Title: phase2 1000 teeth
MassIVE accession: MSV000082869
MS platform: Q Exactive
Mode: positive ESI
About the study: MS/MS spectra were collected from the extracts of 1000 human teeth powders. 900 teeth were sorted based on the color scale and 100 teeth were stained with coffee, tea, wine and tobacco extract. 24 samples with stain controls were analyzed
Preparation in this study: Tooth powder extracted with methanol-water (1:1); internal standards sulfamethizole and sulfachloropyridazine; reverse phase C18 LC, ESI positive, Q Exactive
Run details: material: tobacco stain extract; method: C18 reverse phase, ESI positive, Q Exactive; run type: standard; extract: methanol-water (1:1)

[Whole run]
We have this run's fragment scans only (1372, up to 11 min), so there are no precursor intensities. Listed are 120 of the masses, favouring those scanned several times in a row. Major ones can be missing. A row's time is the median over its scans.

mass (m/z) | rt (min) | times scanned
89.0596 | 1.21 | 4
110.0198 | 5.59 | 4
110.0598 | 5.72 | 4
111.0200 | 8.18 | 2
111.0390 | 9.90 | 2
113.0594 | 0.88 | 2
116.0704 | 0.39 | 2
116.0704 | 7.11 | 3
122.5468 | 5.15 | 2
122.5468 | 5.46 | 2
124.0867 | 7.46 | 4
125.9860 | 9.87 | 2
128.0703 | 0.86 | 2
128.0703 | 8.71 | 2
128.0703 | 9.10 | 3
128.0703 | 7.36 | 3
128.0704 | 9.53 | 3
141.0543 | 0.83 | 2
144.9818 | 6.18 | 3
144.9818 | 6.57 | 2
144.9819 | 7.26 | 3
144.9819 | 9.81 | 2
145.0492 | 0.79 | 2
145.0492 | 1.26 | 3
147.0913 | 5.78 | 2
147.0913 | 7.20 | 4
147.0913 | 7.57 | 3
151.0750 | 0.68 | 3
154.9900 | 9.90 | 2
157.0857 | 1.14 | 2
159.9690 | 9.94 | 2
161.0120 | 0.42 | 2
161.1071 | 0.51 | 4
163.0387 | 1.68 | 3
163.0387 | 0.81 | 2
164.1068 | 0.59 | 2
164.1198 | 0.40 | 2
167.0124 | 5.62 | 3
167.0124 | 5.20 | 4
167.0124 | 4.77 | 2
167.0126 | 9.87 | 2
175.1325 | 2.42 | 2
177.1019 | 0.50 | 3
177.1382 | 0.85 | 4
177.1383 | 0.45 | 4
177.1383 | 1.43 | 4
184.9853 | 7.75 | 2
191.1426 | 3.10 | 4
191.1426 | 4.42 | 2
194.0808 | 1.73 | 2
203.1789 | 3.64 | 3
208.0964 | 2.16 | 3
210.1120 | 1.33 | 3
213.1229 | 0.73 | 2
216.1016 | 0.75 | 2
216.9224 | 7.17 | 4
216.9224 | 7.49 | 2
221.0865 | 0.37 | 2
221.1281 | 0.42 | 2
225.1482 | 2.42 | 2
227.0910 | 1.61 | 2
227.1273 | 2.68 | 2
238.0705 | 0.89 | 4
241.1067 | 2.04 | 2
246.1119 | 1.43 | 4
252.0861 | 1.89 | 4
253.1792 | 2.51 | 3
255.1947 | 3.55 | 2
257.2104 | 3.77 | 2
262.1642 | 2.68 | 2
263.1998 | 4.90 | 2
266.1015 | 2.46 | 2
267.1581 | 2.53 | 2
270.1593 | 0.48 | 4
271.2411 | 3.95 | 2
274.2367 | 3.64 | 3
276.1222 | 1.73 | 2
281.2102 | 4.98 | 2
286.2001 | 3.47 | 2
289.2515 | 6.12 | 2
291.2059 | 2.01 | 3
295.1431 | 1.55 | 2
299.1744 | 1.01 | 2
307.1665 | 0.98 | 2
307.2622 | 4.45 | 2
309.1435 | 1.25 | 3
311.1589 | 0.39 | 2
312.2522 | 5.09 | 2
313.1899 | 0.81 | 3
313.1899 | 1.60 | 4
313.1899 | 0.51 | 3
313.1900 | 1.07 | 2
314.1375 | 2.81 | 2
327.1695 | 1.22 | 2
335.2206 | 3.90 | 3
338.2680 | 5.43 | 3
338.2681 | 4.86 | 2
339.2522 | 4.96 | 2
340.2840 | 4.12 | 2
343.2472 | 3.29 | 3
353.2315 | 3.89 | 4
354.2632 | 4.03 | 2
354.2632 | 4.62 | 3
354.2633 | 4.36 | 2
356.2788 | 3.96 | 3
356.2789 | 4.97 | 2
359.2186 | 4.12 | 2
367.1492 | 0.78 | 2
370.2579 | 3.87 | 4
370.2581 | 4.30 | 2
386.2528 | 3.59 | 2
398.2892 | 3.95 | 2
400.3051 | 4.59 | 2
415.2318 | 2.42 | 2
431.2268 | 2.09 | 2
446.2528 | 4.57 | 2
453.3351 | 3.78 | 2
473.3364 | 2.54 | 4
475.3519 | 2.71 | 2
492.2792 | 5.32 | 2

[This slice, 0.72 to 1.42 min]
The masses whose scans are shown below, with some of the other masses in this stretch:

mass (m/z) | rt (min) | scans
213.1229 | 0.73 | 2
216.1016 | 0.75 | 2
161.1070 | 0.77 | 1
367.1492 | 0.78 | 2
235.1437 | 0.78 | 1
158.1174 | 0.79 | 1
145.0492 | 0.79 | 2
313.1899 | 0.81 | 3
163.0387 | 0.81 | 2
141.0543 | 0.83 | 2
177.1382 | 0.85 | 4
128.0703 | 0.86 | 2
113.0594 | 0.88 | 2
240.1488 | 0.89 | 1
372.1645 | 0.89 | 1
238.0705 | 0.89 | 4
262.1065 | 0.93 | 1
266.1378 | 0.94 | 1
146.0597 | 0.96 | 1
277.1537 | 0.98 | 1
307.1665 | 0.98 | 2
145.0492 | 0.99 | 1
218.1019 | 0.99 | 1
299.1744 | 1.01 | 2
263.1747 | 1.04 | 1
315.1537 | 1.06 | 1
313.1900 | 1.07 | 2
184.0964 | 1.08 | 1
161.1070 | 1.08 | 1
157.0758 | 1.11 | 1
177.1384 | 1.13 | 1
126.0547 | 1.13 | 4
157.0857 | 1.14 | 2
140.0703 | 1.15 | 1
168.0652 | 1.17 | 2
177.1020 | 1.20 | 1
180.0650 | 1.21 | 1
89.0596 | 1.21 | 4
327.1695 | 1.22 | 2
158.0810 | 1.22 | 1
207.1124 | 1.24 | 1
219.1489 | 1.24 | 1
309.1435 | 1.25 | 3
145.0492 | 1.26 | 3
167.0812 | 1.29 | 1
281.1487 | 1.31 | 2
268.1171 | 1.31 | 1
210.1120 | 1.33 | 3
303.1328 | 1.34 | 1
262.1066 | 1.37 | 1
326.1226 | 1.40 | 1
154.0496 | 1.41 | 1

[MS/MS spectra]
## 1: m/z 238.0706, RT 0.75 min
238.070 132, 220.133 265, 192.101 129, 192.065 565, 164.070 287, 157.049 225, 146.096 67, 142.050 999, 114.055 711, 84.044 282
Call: Tentatively O=C(CN1C(=O)CCC1C(=O)O)c1ccco1 (C11H11NO5, [M+H]+). (p = 0.65). Class: Carboxylic acids and derivatives.
Candidates for C11H11NO5 [M+H]+, with the chance of each:
  O=C(CN1C(=O)CCC1C(=O)O)c1ccco1: 0.65
  not listed: 0.35
Fragment ions:
  84.044 = C4H6NO+ (loss of C7H6O4)
  114.055 = C5H8NO2+ (loss of C6H4O3)
  142.050 = C6H8NO3+ (loss of C5H4O2)
  157.049 = C7H9O4+ (loss of C4H3NO)
  164.070 = C9H10NO2+ (loss of C2H2O3)
  192.065 = C10H10NO3+ (loss of CH2O2)
  238.070 = C11H12NO5+ precursor

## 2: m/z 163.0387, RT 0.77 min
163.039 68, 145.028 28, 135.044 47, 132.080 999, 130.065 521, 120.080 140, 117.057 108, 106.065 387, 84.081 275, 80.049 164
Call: Low-mass fragments fit 84.081 C5H10N+. Often a marker: 84.081 (lysine or pipecolate immonium); isomers are possible. No formula scored well. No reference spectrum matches.

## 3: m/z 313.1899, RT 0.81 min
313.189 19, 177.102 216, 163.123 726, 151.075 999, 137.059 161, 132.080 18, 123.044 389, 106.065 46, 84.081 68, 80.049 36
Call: The ion is C19H25N2O2+. (p = 0.91).
Fragment ions:
  84.081 = C5H10N+
  106.065 = C7H8N+
  123.044 = C7H7O2+ (loss of C12H18N2)
  137.059 = C8H9O2+ (loss of C11H16N2)
  151.075 = C9H11O2+ (loss of C10H14N2)
  163.123 = C10H15N2+ (loss of C9H10O2)
  177.102 = C10H13N2O+ (loss of C9H12O)
  313.189 = C19H25N2O2+ precursor

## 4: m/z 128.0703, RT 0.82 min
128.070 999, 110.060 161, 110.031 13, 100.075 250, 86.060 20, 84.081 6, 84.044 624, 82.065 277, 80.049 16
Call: The ion is C6H10NO2+. May be an in-source fragment. (p = 1.00).
Fragment ions:
  82.065 = C5H8N+ (loss of CH2O2)
  84.044 = C4H6NO+ (loss of C2H4O)
  100.075 = C5H10NO+ (loss of CO)
  110.060 = C6H8NO+ (loss of H2O)
  128.070 = C6H10NO2+ precursor

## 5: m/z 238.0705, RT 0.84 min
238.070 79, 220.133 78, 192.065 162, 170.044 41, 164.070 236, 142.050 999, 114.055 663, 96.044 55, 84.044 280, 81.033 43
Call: Tentatively O=C(CN1C(=O)CCC1C(=O)O)c1ccco1 (C11H11NO5, [M+H]+). (p = 0.69). Class: Carboxylic acids and derivatives.
Candidates for C11H11NO5 [M+H]+, with the chance of each:
  O=C(CN1C(=O)CCC1C(=O)O)c1ccco1: 0.69
  not listed: 0.31
Fragment ions:
  81.033 = C5H5O+ (loss of C6H7NO4)
  84.044 = C4H6NO+ (loss of C7H6O4)
  96.044 = C5H6NO+ (loss of C6H6O4)
  114.055 = C5H8NO2+ (loss of C6H4O3)
  142.050 = C6H8NO3+ (loss of C5H4O2)
  164.070 = C9H10NO2+ (loss of C2H2O3)
  170.044 = C7H8NO4+ (loss of C4H4O)
  192.065 = C10H10NO3+ (loss of CH2O2)
  238.070 = C11H12NO5+ precursor

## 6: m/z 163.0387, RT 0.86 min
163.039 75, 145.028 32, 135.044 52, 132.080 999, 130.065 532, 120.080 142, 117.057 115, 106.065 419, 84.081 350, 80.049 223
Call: Low-mass fragments fit 84.081 C5H10N+. Often a marker: 84.081 (lysine or pipecolate immonium); isomers are possible. No formula scored well. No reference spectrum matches.

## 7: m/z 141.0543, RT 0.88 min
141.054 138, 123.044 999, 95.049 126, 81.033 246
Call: C7H9O3+; most likely C7H8O3 as [M+H]+. No structure assigned. (p = 0.92).
Candidates for C7H8O3 [M+H]+, with the chance of each:
  2-(2-oxopropyl)-2H-furan-5-one, CC(=O)CC1C=CC(=O)O1: 0.07
  4-(2-oxopropyl)-2H-furan-5-one, CC(=O)CC1=CCOC1=O: 0.05
  1-acetyl-3-oxabicyclo[3.1.0]hexan-2-one, CC(=O)C12CC1COC2=O: 0.04
  5-acetyl-5-methylfuran-2-one, CC(=O)C1(C)C=CC(=O)O1: 0.03
  4-acetyl-2,3-dihydropyran-6-one, CC(=O)C1=CC(=O)OCC1: 0.03
  not listed: 0.78
Fragment ions:
  81.033 = C5H5O+ (loss of C2H4O2)
  95.049 = C6H7O+ (loss of CH2O2)
  123.044 = C7H7O2+ (loss of H2O)
  141.054 = C7H9O3+ precursor

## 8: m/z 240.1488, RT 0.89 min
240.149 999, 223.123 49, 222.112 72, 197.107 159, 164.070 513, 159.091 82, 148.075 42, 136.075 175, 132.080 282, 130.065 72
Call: C15H18N3+; most likely C15H17N3 as [M+H]+. No structure assigned.

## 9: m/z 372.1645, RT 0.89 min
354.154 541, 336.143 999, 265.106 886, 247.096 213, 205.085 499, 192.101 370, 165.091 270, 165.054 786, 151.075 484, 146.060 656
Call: The ion is C17H26NO8+. (p = 0.97).
Fragment ions:
  146.060 = C9H8NO+
  151.075 = C9H11O2+
  165.054 = C9H9O3+
  165.091 = C10H13O2+
  192.101 = C11H14NO2+ (loss of C6H12O6)
  205.085 = C12H13O3+ (loss of C5H13NO5)
  247.096 = C14H15O4+
  265.106 = C14H17O5+ (loss of C3H9NO3)
  336.143 = C17H22NO6+ (loss of 2 H2O)
  354.154 = C17H24NO7+ (loss of H2O)

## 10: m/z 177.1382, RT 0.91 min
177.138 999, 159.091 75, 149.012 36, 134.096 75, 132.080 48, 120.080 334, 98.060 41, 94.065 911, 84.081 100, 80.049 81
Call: The ion is C11H17N2+. (p = 1.00).
Candidates, with the chance of each:
  N-Methylnicotinium, CN1CCCC1c1ccc[n+](C)c1 as [M]+: 0.20
  Methylnicotine, Cc1ccc(C2CCCN2C)cn1 as [M+H]+: 0.06
  not listed: 0.74
Fragment ions:
  80.049 = C5H6N+ (loss of C6H11N)
  84.081 = C5H10N+ (loss of C6H7N)
  94.065 = C6H8N+ (loss of C5H9N)
  120.080 = C8H10N+ (loss of C3H7N)
  132.080 = C9H10N+ (loss of C2H7N)
  134.096 = C9H12N+ (loss of C2H5N)
  177.138 = C11H17N2+ precursor

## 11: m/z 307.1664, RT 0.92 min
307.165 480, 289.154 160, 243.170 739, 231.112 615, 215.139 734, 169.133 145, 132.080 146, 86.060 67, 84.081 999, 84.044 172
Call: Low-mass fragments fit 169.133 C9H17N2O+, 132.080 C9H10N+, 86.060 C4H8NO+, 84.081 C5H10N+, 84.044 C4H6NO+. Often a marker: 84.081 (lysine or pipecolate immonium), 84.044 (glutamate or glutamine fragment); isomers are possible. No formula scored well. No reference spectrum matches.

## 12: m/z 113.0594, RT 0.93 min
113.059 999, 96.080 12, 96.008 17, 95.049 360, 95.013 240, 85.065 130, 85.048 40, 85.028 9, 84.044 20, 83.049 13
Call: C6H9O2+; most likely C6H8O2 as [M+H]+. No structure assigned. (p = 0.91).
Fragment ions:
  85.065 = C5H9O+ (loss of CO)
  95.049 = C6H7O+ (loss of H2O)
  113.059 = C6H9O2+ precursor

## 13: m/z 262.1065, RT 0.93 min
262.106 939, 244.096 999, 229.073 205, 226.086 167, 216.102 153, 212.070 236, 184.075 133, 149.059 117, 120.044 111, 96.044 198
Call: C14H16NO4+; most likely C14H15NO4 as [M+H]+. No structure assigned. (p = 0.92).
Fragment ions:
  96.044 = C5H6NO+ (loss of C9H10O3)
  120.044 = C7H6NO+ (loss of C7H10O3)
  149.059 = C9H9O2+ (loss of C5H7NO2)
  184.075 = C12H10NO+ (loss of C2H6O3)
  212.070 = C13H10NO2+
  216.102 = C13H14NO2+ (loss of CH2O2)
  226.086 = C14H12NO2+ (loss of 2 H2O)
  229.073 = C13H11NO3+•
  244.096 = C14H14NO3+ (loss of H2O)
  262.106 = C14H16NO4+ precursor

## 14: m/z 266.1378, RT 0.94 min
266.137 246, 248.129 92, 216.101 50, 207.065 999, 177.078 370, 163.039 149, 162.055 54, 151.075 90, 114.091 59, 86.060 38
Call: The ion is C14H20NO4+. (p = 0.97).
Fragment ions:
  114.091 = C6H12NO+ (loss of C8H8O3)
  151.075 = C9H11O2+ (loss of C5H9NO2)
  162.055 = C9H8NO2+ (loss of C5H12O2)
  163.039 = C9H7O3+ (loss of C5H13NO)
  177.078 = C10H11NO2+•
  207.065 = C11H11O4+ (loss of C3H9N)
  216.101 = C13H14NO2+
  266.137 = C14H20NO4+ precursor

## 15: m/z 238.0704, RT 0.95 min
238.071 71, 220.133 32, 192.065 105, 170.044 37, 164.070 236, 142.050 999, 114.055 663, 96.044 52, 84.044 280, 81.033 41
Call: Tentatively O=C(CN1C(=O)CCC1C(=O)O)c1ccco1 (C11H11NO5, [M+H]+). (p = 0.69). Class: Carboxylic acids and derivatives.
Candidates for C11H11NO5 [M+H]+, with the chance of each:
  O=C(CN1C(=O)CCC1C(=O)O)c1ccco1: 0.69
  not listed: 0.31
Fragment ions:
  81.033 = C5H5O+ (loss of C6H7NO4)
  84.044 = C4H6NO+ (loss of C7H6O4)
  96.044 = C5H6NO+ (loss of C6H6O4)
  114.055 = C5H8NO2+ (loss of C6H4O3)
  142.050 = C6H8NO3+ (loss of C5H4O2)
  164.070 = C9H10NO2+ (loss of C2H2O3)
  192.065 = C10H10NO3+ (loss of CH2O2)
  238.071 = C11H12NO5+ precursor

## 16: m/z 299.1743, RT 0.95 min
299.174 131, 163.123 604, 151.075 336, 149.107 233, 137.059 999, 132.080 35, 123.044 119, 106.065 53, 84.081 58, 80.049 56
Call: The ion is C18H23N2O2+. (p = 0.92). Class: Phenols.
Fragment ions:
  80.049 = C5H6N+
  84.081 = C5H10N+
  106.065 = C7H8N+ (loss of C11H15NO2)
  123.044 = C7H7O2+ (loss of C11H16N2)
  137.059 = C8H9O2+ (loss of C10H14N2)
  149.107 = C9H13N2+ (loss of C9H10O2)
  151.075 = C9H11O2+ (loss of C9H12N2)
  163.123 = C10H15N2+ (loss of C8H8O2)
  299.174 = C18H23N2O2+ precursor

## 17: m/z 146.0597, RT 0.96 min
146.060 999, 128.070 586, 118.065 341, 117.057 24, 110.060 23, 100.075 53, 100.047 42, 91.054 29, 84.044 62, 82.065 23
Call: The ion is C9H8NO+.

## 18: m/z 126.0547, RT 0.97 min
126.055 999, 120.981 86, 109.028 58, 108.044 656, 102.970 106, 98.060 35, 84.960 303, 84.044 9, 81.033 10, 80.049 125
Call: C6H8NO2+; most likely C6H7NO2 as [M+H]+. No structure assigned. (p = 0.96). Class: Phenols.
Candidates for C6H7NO2 [M+H]+, with the chance of each:
  4-aminobenzene-1,3-diol, Nc1ccc(O)cc1O: 0.09
  4-Aminocatechol, Nc1ccc(O)c(O)c1: 0.09
  3-aminobenzene-1,2-diol, Nc1cccc(O)c1O: 0.07
  2-aminobenzene-1,3-diol, Nc1c(O)cccc1O: 0.05
  aminohydroquinone, Nc1cc(O)ccc1O: 0.04
  not listed: 0.66
Fragment ions:
  80.049 = C5H6N+ (loss of CH2O2)
  98.060 = C5H8NO+ (loss of CO)
  108.044 = C6H6NO+ (loss of H2O)
  109.028 = C6H5O2+ (loss of NH3)
  126.055 = C6H8NO2+ precursor

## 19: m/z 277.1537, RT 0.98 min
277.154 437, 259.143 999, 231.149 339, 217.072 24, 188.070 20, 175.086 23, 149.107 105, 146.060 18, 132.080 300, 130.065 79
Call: C15H21N2O3+; most likely C15H20N2O3 as [M+H]+. No structure assigned. (p = 0.99). Class: Pyridines and derivatives.
Candidates for C15H20N2O3 [M+H]+, with the chance of each:
  6-oxo-6-(2-pyridin-3-ylpyrrolidin-1-yl)hexanoic acid, O=C(O)CCCCC(=O)N1CCCC1c1cccnc1 (in silico): 0.24
  not listed: 0.76
Fragment ions:
  130.065 = C9H8N+ (loss of C6H13NO3)
  132.080 = C9H10N+ (loss of C6H11NO3)
  149.107 = C9H13N2+ (loss of C6H8O3)
  231.149 = C14H19N2O+ (loss of CH2O2)
  259.143 = C15H19N2O2+ (loss of H2O)
  277.154 = C15H21N2O3+ precursor

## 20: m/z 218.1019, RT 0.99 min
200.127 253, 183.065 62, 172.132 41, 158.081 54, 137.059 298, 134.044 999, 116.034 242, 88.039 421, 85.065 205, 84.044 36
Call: C9H16NO5+; most likely C9H15NO5 as [M+H]+. No structure assigned. (p = 0.95). Class: Carboxylic acids and derivatives.
Candidates for C9H15NO5 [M+H]+, with the chance of each:
  2-(pentanoylamino)butanedioic acid, CCCCC(=O)NC(CC(=O)O)C(=O)O (in silico): 0.23
  not listed: 0.77
Fragment ions:
  85.065 = C5H9O+ (loss of C4H7NO4)
  88.039 = C3H6NO2+ (loss of C6H10O3)
  116.034 = C4H6NO3+ (loss of C5H10O2)
  134.044 = C4H8NO4+ (loss of C5H8O)
  137.059 = C8H9O2+
  158.081 = C7H12NO3+ (loss of C2H4O2)
  183.065 = C9H11O4+ (loss of H2O + NH3)

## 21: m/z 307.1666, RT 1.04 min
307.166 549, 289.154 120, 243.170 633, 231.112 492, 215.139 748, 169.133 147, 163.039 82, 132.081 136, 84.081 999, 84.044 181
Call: Low-mass fragments fit 169.133 C9H17N2O+, 132.081 C9H10N+, 84.081 C5H10N+, 84.044 C4H6NO+. Often a marker: 84.081 (lysine or pipecolate immonium), 84.044 (glutamate or glutamine fragment); isomers are possible. No formula scored well. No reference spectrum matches.

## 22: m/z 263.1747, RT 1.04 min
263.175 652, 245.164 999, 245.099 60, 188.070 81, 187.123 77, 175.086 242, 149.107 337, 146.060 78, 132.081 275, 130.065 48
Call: C15H23N2O2+; most likely C15H22N2O2 as [M+H]+. No structure assigned. (p = 0.88). Class: Pyridines and derivatives.
Candidates for C15H22N2O2 [M+H]+, with the chance of each:
  CC(O)CCCC(=O)N1CCCC1c1cccnc1 (in silico): 0.08
  CCC(O)CCC(=O)N1CCCC1c1cccnc1 (in silico): 0.07
  CCCC(O)CC(=O)N1CCCC1c1cccnc1 (in silico): 0.03
  not listed: 0.82
Fragment ions:
  130.065 = C9H8N+ (loss of C6H15NO2)
  132.081 = C9H10N+ (loss of C6H13NO2)
  146.060 = C9H8NO+ (loss of C6H15NO)
  149.107 = C9H13N2+ (loss of C6H10O2)
  175.086 = C10H11N2O+ (loss of C5H12O)
  187.123 = C12H15N2+ (loss of C3H8O2)
  245.164 = C15H21N2O+ (loss of H2O)
  263.175 = C15H23N2O2+ precursor

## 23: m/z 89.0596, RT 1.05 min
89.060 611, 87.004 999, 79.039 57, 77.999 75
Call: The ion is C4H9O2+. A better scan would help confirm this.

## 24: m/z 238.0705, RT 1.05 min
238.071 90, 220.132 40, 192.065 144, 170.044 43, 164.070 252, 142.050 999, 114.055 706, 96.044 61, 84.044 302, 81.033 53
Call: Tentatively O=C(CN1C(=O)CCC1C(=O)O)c1ccco1 (C11H11NO5, [M+H]+). (p = 0.68). Class: Carboxylic acids and derivatives.
Candidates for C11H11NO5 [M+H]+, with the chance of each:
  O=C(CN1C(=O)CCC1C(=O)O)c1ccco1: 0.68
  not listed: 0.32
Fragment ions:
  81.033 = C5H5O+ (loss of C6H7NO4)
  84.044 = C4H6NO+ (loss of C7H6O4)
  96.044 = C5H6NO+ (loss of C6H6O4)
  114.055 = C5H8NO2+ (loss of C6H4O3)
  142.050 = C6H8NO3+ (loss of C5H4O2)
  164.070 = C9H10NO2+ (loss of C2H2O3)
  170.044 = C7H8NO4+ (loss of C4H4O)
  192.065 = C10H10NO3+ (loss of CH2O2)
  238.071 = C11H12NO5+ precursor

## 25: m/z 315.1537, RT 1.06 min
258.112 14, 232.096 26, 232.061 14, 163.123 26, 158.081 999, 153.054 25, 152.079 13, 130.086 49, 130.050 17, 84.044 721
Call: Ion formula probably C14H23N2O6+. (p = 0.80).
Fragment ions:
  84.044 = C4H6NO+
  130.086 = C6H12NO2+ (loss of C8H11NO4)
  158.081 = C7H12NO3+ (loss of C7H11NO3)

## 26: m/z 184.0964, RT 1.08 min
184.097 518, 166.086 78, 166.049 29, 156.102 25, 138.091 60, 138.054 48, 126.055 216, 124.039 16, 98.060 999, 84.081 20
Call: C9H14NO3+; most likely C9H13NO3 as [M+H]+. No structure assigned. (p = 0.70).
Candidates for C9H13NO3 [M+H]+, with the chance of each:
  C=CCOC(=O)C1CCCC(=O)N1 (in silico): 0.07
  prop-2-enyl 3-oxopiperidine-1-carboxylate, C=CCOC(=O)N1CCCC(=O)C1: 0.03
  not listed: 0.90
Fragment ions:
  98.060 = C5H8NO+ (loss of C4H6O2)
  126.055 = C6H8NO2+ (loss of C3H6O)
  138.054 = C7H8NO2+ (loss of C2H6O)
  138.091 = C8H12NO+ (loss of CH2O2)
  166.086 = C9H12NO2+ (loss of H2O)
  184.097 = C9H14NO3+ precursor

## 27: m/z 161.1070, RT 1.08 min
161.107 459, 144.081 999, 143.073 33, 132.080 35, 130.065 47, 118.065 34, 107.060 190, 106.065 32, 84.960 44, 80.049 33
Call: Likely Anatabine, C1=CCC(c2cccnc2)NC1 (C10H12N2, [M+H]+). (p = 0.79).
Candidates for C10H12N2 [M+H]+, with the chance of each:
  Anatabine, C1=CCC(c2cccnc2)NC1: 0.79
  not listed: 0.21
Fragment ions:
  107.060 = C6H7N2+ (loss of C4H6)
  130.065 = C9H8N+ (loss of CH5N)
  144.081 = C10H10N+ (loss of NH3)
  161.107 = C10H13N2+ precursor

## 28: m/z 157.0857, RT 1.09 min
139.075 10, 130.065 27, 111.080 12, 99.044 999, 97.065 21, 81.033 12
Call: The ion is C8H13O3+. (p = 1.00).
Fragment ions:
  99.044 = C5H7O2+ (loss of C3H6O)

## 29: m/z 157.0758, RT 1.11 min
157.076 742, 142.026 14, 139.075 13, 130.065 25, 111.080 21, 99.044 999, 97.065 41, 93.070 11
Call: Ion formula probably C10H9N2+. This ion alone may not settle the call. Some main peaks are unassigned, so the spectrum may be mixed.

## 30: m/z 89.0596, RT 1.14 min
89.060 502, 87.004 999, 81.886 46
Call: Ion formula probably C4H9O2+. A better scan would help confirm this.

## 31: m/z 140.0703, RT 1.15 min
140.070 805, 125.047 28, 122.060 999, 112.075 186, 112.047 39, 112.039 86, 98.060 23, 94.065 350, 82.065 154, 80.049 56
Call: C7H10NO2+; most likely C7H9NO2 as [M+H]+. No structure assigned. (p = 0.87).
Fragment ions:
  80.049 = C5H6N+ (loss of C2H4O2)
  82.065 = C5H8N+ (loss of C2H2O2)
  94.065 = C6H8N+ (loss of CH2O2)
  112.039 = C5H6NO2+ (loss of C2H4)
  112.075 = C6H10NO+ (loss of CO)
  122.060 = C7H8NO+ (loss of H2O)
  140.070 = C7H10NO2+ precursor

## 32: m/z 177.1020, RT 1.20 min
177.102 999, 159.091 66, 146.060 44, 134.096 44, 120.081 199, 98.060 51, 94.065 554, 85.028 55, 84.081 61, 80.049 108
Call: The ion is C10H13N2O+. (p = 1.00). Class: Pyridines and derivatives.
Fragment ions:
  80.049 = C5H6N+ (loss of C5H7NO)
  84.081 = C5H10N+ (loss of C5H3NO)
  94.065 = C6H8N+ (loss of C4H5NO)
  98.060 = C5H8NO+ (loss of C5H5N)
  120.081 = C8H10N+ (loss of C2H3NO)
  134.096 = C9H12N+ (loss of HNCO)
  146.060 = C9H8NO+ (loss of CH5N)
  159.091 = C10H11N2+ (loss of H2O)
  177.102 = C10H13N2O+ precursor

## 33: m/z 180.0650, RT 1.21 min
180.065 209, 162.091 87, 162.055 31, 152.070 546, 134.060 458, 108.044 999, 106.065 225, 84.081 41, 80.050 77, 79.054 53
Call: The ion is C9H10NO3+. (p = 1.00).
Candidates, with the chance of each:
  alapyridaine, CC(C(=O)[O-])[n+]1cc(O)ccc1CO as [M+H-H2O]+: 0.04
  2-[2-formyl-5-(hydroxymethyl)pyrrol-1-yl]propanoic acid, CC(C(=O)O)n1c(C=O)ccc1CO as [M+H-H2O]+ (in silico): 0.04
  CC1C(=O)OCc2ccc(C=O)n21 as [M+H]+: 0.03
  not listed: 0.89
Fragment ions:
  79.054 = C6H7+ (loss of C3H3NO3)
  80.050 = C5H6N+ (loss of C4H4O3)
  106.065 = C7H8N+ (loss of C2H2O3)
  108.044 = C6H6NO+ (loss of C3H4O2)
  134.060 = C8H8NO+ (loss of CH2O2)
  152.070 = C8H10NO2+ (loss of CO)
  180.065 = C9H10NO3+ precursor

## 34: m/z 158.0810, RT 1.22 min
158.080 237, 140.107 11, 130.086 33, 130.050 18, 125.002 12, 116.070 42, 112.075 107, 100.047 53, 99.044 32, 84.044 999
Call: The ion is C7H12NO3+. (p = 1.00).
Candidates, with the chance of each:
  ethyl (2R)-5-hydroxy-3,4-dihydro-2H-pyrrole-2-carboxylate, CCOC(=O)C1CCC(=O)N1 as [M+H]+: 0.15
  4-amino-5-ethoxy-5-oxopentanoic acid, CCOC(=O)C(N)CCC(=O)O as [M+H-H2O]+: 0.09
  Poly(gamma-ethyl L-glutamate), CCOC(=O)CCC(N)C(=O)O as [M+H-H2O]+: 0.04
  not listed: 0.72
Fragment ions:
  84.044 = C4H6NO+ (loss of C3H6O2)
  112.075 = C6H10NO+ (loss of CH2O2)
  116.070 = C5H10NO2+ (loss of C2H2O)
  158.080 = C7H12NO3+ precursor

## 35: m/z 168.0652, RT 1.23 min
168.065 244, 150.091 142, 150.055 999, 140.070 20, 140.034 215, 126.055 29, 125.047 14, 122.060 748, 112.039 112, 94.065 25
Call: C8H10NO3+; most likely C8H9NO3 as [M+H]+. No structure assigned. (p = 0.97).
Candidates for C8H9NO3 [M+H]+, with the chance of each:
  Pyridoxal, Cc1ncc(CO)c(C=O)c1O: 0.16
  3-(5-hydroxy-2-pyridinyl)propanoic acid, O=C(O)CCc1ccc(O)cn1: 0.06
  3-(3-hydroxy-2-pyridinyl)propanoic acid, O=C(O)CCc1ncccc1O: 0.06
  not listed: 0.72
Fragment ions:
  112.039 = C5H6NO2+ (loss of C3H4O)
  122.060 = C7H8NO+ (loss of CH2O2)
  140.034 = C6H6NO3+ (loss of C2H4)
  150.055 = C8H8NO2+ (loss of H2O)
  168.065 = C8H10NO3+ precursor

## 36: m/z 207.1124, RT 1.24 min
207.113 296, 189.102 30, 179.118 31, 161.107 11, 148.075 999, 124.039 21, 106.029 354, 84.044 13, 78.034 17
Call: C11H15N2O2+; most likely C11H14N2O2 as [M+H]+. No structure assigned. (p = 0.90). Class: Organooxygen compounds.
Candidates for C11H14N2O2 [M+H]+, with the chance of each:
  N-methyl-N-(4-oxo-4-pyridin-3-ylbutyl)formamide, CN(C=O)CCCC(=O)c1cccnc1: 0.44
  not listed: 0.56
Fragment ions:
  106.029 = C6H4NO+ (loss of C5H11NO)
  148.075 = C9H10NO+ (loss of C2H5NO)
  207.113 = C11H15N2O2+ precursor

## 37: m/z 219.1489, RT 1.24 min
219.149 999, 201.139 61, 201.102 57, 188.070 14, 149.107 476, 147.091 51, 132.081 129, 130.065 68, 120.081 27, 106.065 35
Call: Tentatively 1-[(2S)-2-pyridin-3-ylpyrrolidin-1-yl]butan-1-one, CCCC(=O)N1CCCC1c1cccnc1 (C13H18N2O, [M+H]+). (p = 0.60). Class: Pyridines and derivatives.
Candidates for C13H18N2O [M+H]+, with the chance of each:
  1-[(2S)-2-pyridin-3-ylpyrrolidin-1-yl]butan-1-one, CCCC(=O)N1CCCC1c1cccnc1: 0.60
  2-methyl-1-(2-pyridin-3-ylpyrrolidin-1-yl)propan-1-one, CC(C)C(=O)N1CCCC1c1cccnc1: 0.14
  not listed: 0.26
Fragment ions:
  106.065 = C7H8N+ (loss of C6H11NO)
  120.081 = C8H10N+ (loss of C5H9NO)
  130.065 = C9H8N+ (loss of C4H11NO)
  132.081 = C9H10N+ (loss of C4H9NO)
  147.091 = C9H11N2+ (loss of C4H8O)
  149.107 = C9H13N2+ (loss of C4H6O)
  201.139 = C13H17N2+ (loss of H2O)
  219.149 = C13H19N2O+ precursor

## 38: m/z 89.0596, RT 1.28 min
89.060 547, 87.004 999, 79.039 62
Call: The ion is C4H9O2+. A better scan would help confirm this.

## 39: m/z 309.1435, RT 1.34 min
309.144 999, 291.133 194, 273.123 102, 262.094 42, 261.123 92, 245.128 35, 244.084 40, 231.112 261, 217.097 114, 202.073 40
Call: C15H21N2O5+; most likely C15H20N2O5 as [M+H]+. No structure assigned. (p = 0.92).
Fragment ions:
  202.073 = C11H10N2O2+•
  217.097 = C12H13N2O2+ (loss of C3H8O3)
  231.112 = C13H15N2O2+ (loss of C2H6O3)
  244.084 = C13H12N2O3+•
  245.128 = C14H17N2O2+ (loss of CH2O2 + H2O)
  261.123 = C14H17N2O3+ (loss of CH4O2)
  262.094 = C13H14N2O4+•
  273.123 = C15H17N2O3+ (loss of 2 H2O)
  291.133 = C15H19N2O4+ (loss of H2O)
  309.144 = C15H21N2O5+ precursor

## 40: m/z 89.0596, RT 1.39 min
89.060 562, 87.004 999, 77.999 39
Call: The ion is C4H9O2+. A better scan would help confirm this.

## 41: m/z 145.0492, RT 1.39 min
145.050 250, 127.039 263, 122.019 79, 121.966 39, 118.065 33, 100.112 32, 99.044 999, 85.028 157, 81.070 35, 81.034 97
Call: The ion is C6H9O4+. (p = 1.00).
Fragment ions:
  81.034 = C5H5O+ (loss of CH2O2 + H2O)
  85.028 = C4H5O2+ (loss of C2H4O2)
  99.044 = C5H7O2+ (loss of CH2O2)
  127.039 = C6H7O3+ (loss of H2O)
  145.050 = C6H9O4+ precursor

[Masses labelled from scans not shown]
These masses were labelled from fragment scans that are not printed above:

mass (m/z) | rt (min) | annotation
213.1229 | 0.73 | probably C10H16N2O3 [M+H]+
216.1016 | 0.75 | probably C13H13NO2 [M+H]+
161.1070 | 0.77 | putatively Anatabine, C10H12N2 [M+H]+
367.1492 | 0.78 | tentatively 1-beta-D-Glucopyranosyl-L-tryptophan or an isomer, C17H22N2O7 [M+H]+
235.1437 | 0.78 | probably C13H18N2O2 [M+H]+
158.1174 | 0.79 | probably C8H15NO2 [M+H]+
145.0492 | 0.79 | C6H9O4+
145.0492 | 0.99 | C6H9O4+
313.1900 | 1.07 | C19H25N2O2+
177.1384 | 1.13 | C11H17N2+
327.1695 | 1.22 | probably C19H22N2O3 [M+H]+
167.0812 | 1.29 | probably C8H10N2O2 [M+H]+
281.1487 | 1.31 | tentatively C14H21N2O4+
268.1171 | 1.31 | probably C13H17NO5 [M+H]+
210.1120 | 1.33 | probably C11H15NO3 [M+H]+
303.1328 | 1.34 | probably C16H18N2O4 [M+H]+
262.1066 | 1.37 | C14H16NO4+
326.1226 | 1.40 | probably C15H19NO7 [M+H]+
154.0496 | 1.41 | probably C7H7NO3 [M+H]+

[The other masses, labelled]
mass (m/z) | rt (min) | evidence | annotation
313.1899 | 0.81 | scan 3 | C19H25N2O2+
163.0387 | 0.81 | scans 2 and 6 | no label
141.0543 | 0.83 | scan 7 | probably C7H8O3 [M+H]+
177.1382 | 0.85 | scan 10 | C11H17N2+
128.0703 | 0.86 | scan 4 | C6H10NO2+
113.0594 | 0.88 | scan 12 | probably C6H8O2 [M+H]+
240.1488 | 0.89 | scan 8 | probably C15H17N3 [M+H]+
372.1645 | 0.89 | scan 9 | C17H26NO8+
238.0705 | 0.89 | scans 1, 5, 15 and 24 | tentatively O=C(CN1C(=O)CCC1C(=O)O)c1ccco1, C11H11NO5 [M+H]+
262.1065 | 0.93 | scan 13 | probably C14H15NO4 [M+H]+
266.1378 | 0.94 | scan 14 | C14H20NO4+
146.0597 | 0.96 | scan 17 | probably C9H8NO+
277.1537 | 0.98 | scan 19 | probably C15H20N2O3 [M+H]+
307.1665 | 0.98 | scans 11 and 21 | no label
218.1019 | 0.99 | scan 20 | probably C9H15NO5 [M+H]+
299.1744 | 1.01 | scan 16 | C18H23N2O2+
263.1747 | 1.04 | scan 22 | probably C15H22N2O2 [M+H]+
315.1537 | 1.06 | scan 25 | tentatively C14H23N2O6+
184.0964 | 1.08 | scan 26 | probably C9H13NO3 [M+H]+
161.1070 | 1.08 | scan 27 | likely Anatabine, C10H12N2 [M+H]+
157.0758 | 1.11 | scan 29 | tentatively C10H9N2+ (the spectrum may be mixed)
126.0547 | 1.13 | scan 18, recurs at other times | probably C6H7NO2 [M+H]+ (perhaps background, or a peak's tail)
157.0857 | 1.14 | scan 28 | C8H13O3+
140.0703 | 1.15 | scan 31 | probably C7H9NO2 [M+H]+
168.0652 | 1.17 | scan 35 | probably C8H9NO3 [M+H]+
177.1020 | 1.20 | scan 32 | C10H13N2O+
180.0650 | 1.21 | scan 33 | C9H10NO3+
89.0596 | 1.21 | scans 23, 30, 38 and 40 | probably C4H9O2+
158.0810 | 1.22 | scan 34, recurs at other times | C7H12NO3+ (perhaps background, or a peak's tail)
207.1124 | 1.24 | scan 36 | probably C11H14N2O2 [M+H]+
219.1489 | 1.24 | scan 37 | tentatively 1-[(2S)-2-pyridin-3-ylpyrrolidin-1-yl]butan-1-one, C13H18N2O [M+H]+
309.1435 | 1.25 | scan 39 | probably C15H20N2O5 [M+H]+
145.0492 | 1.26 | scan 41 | C6H9O4+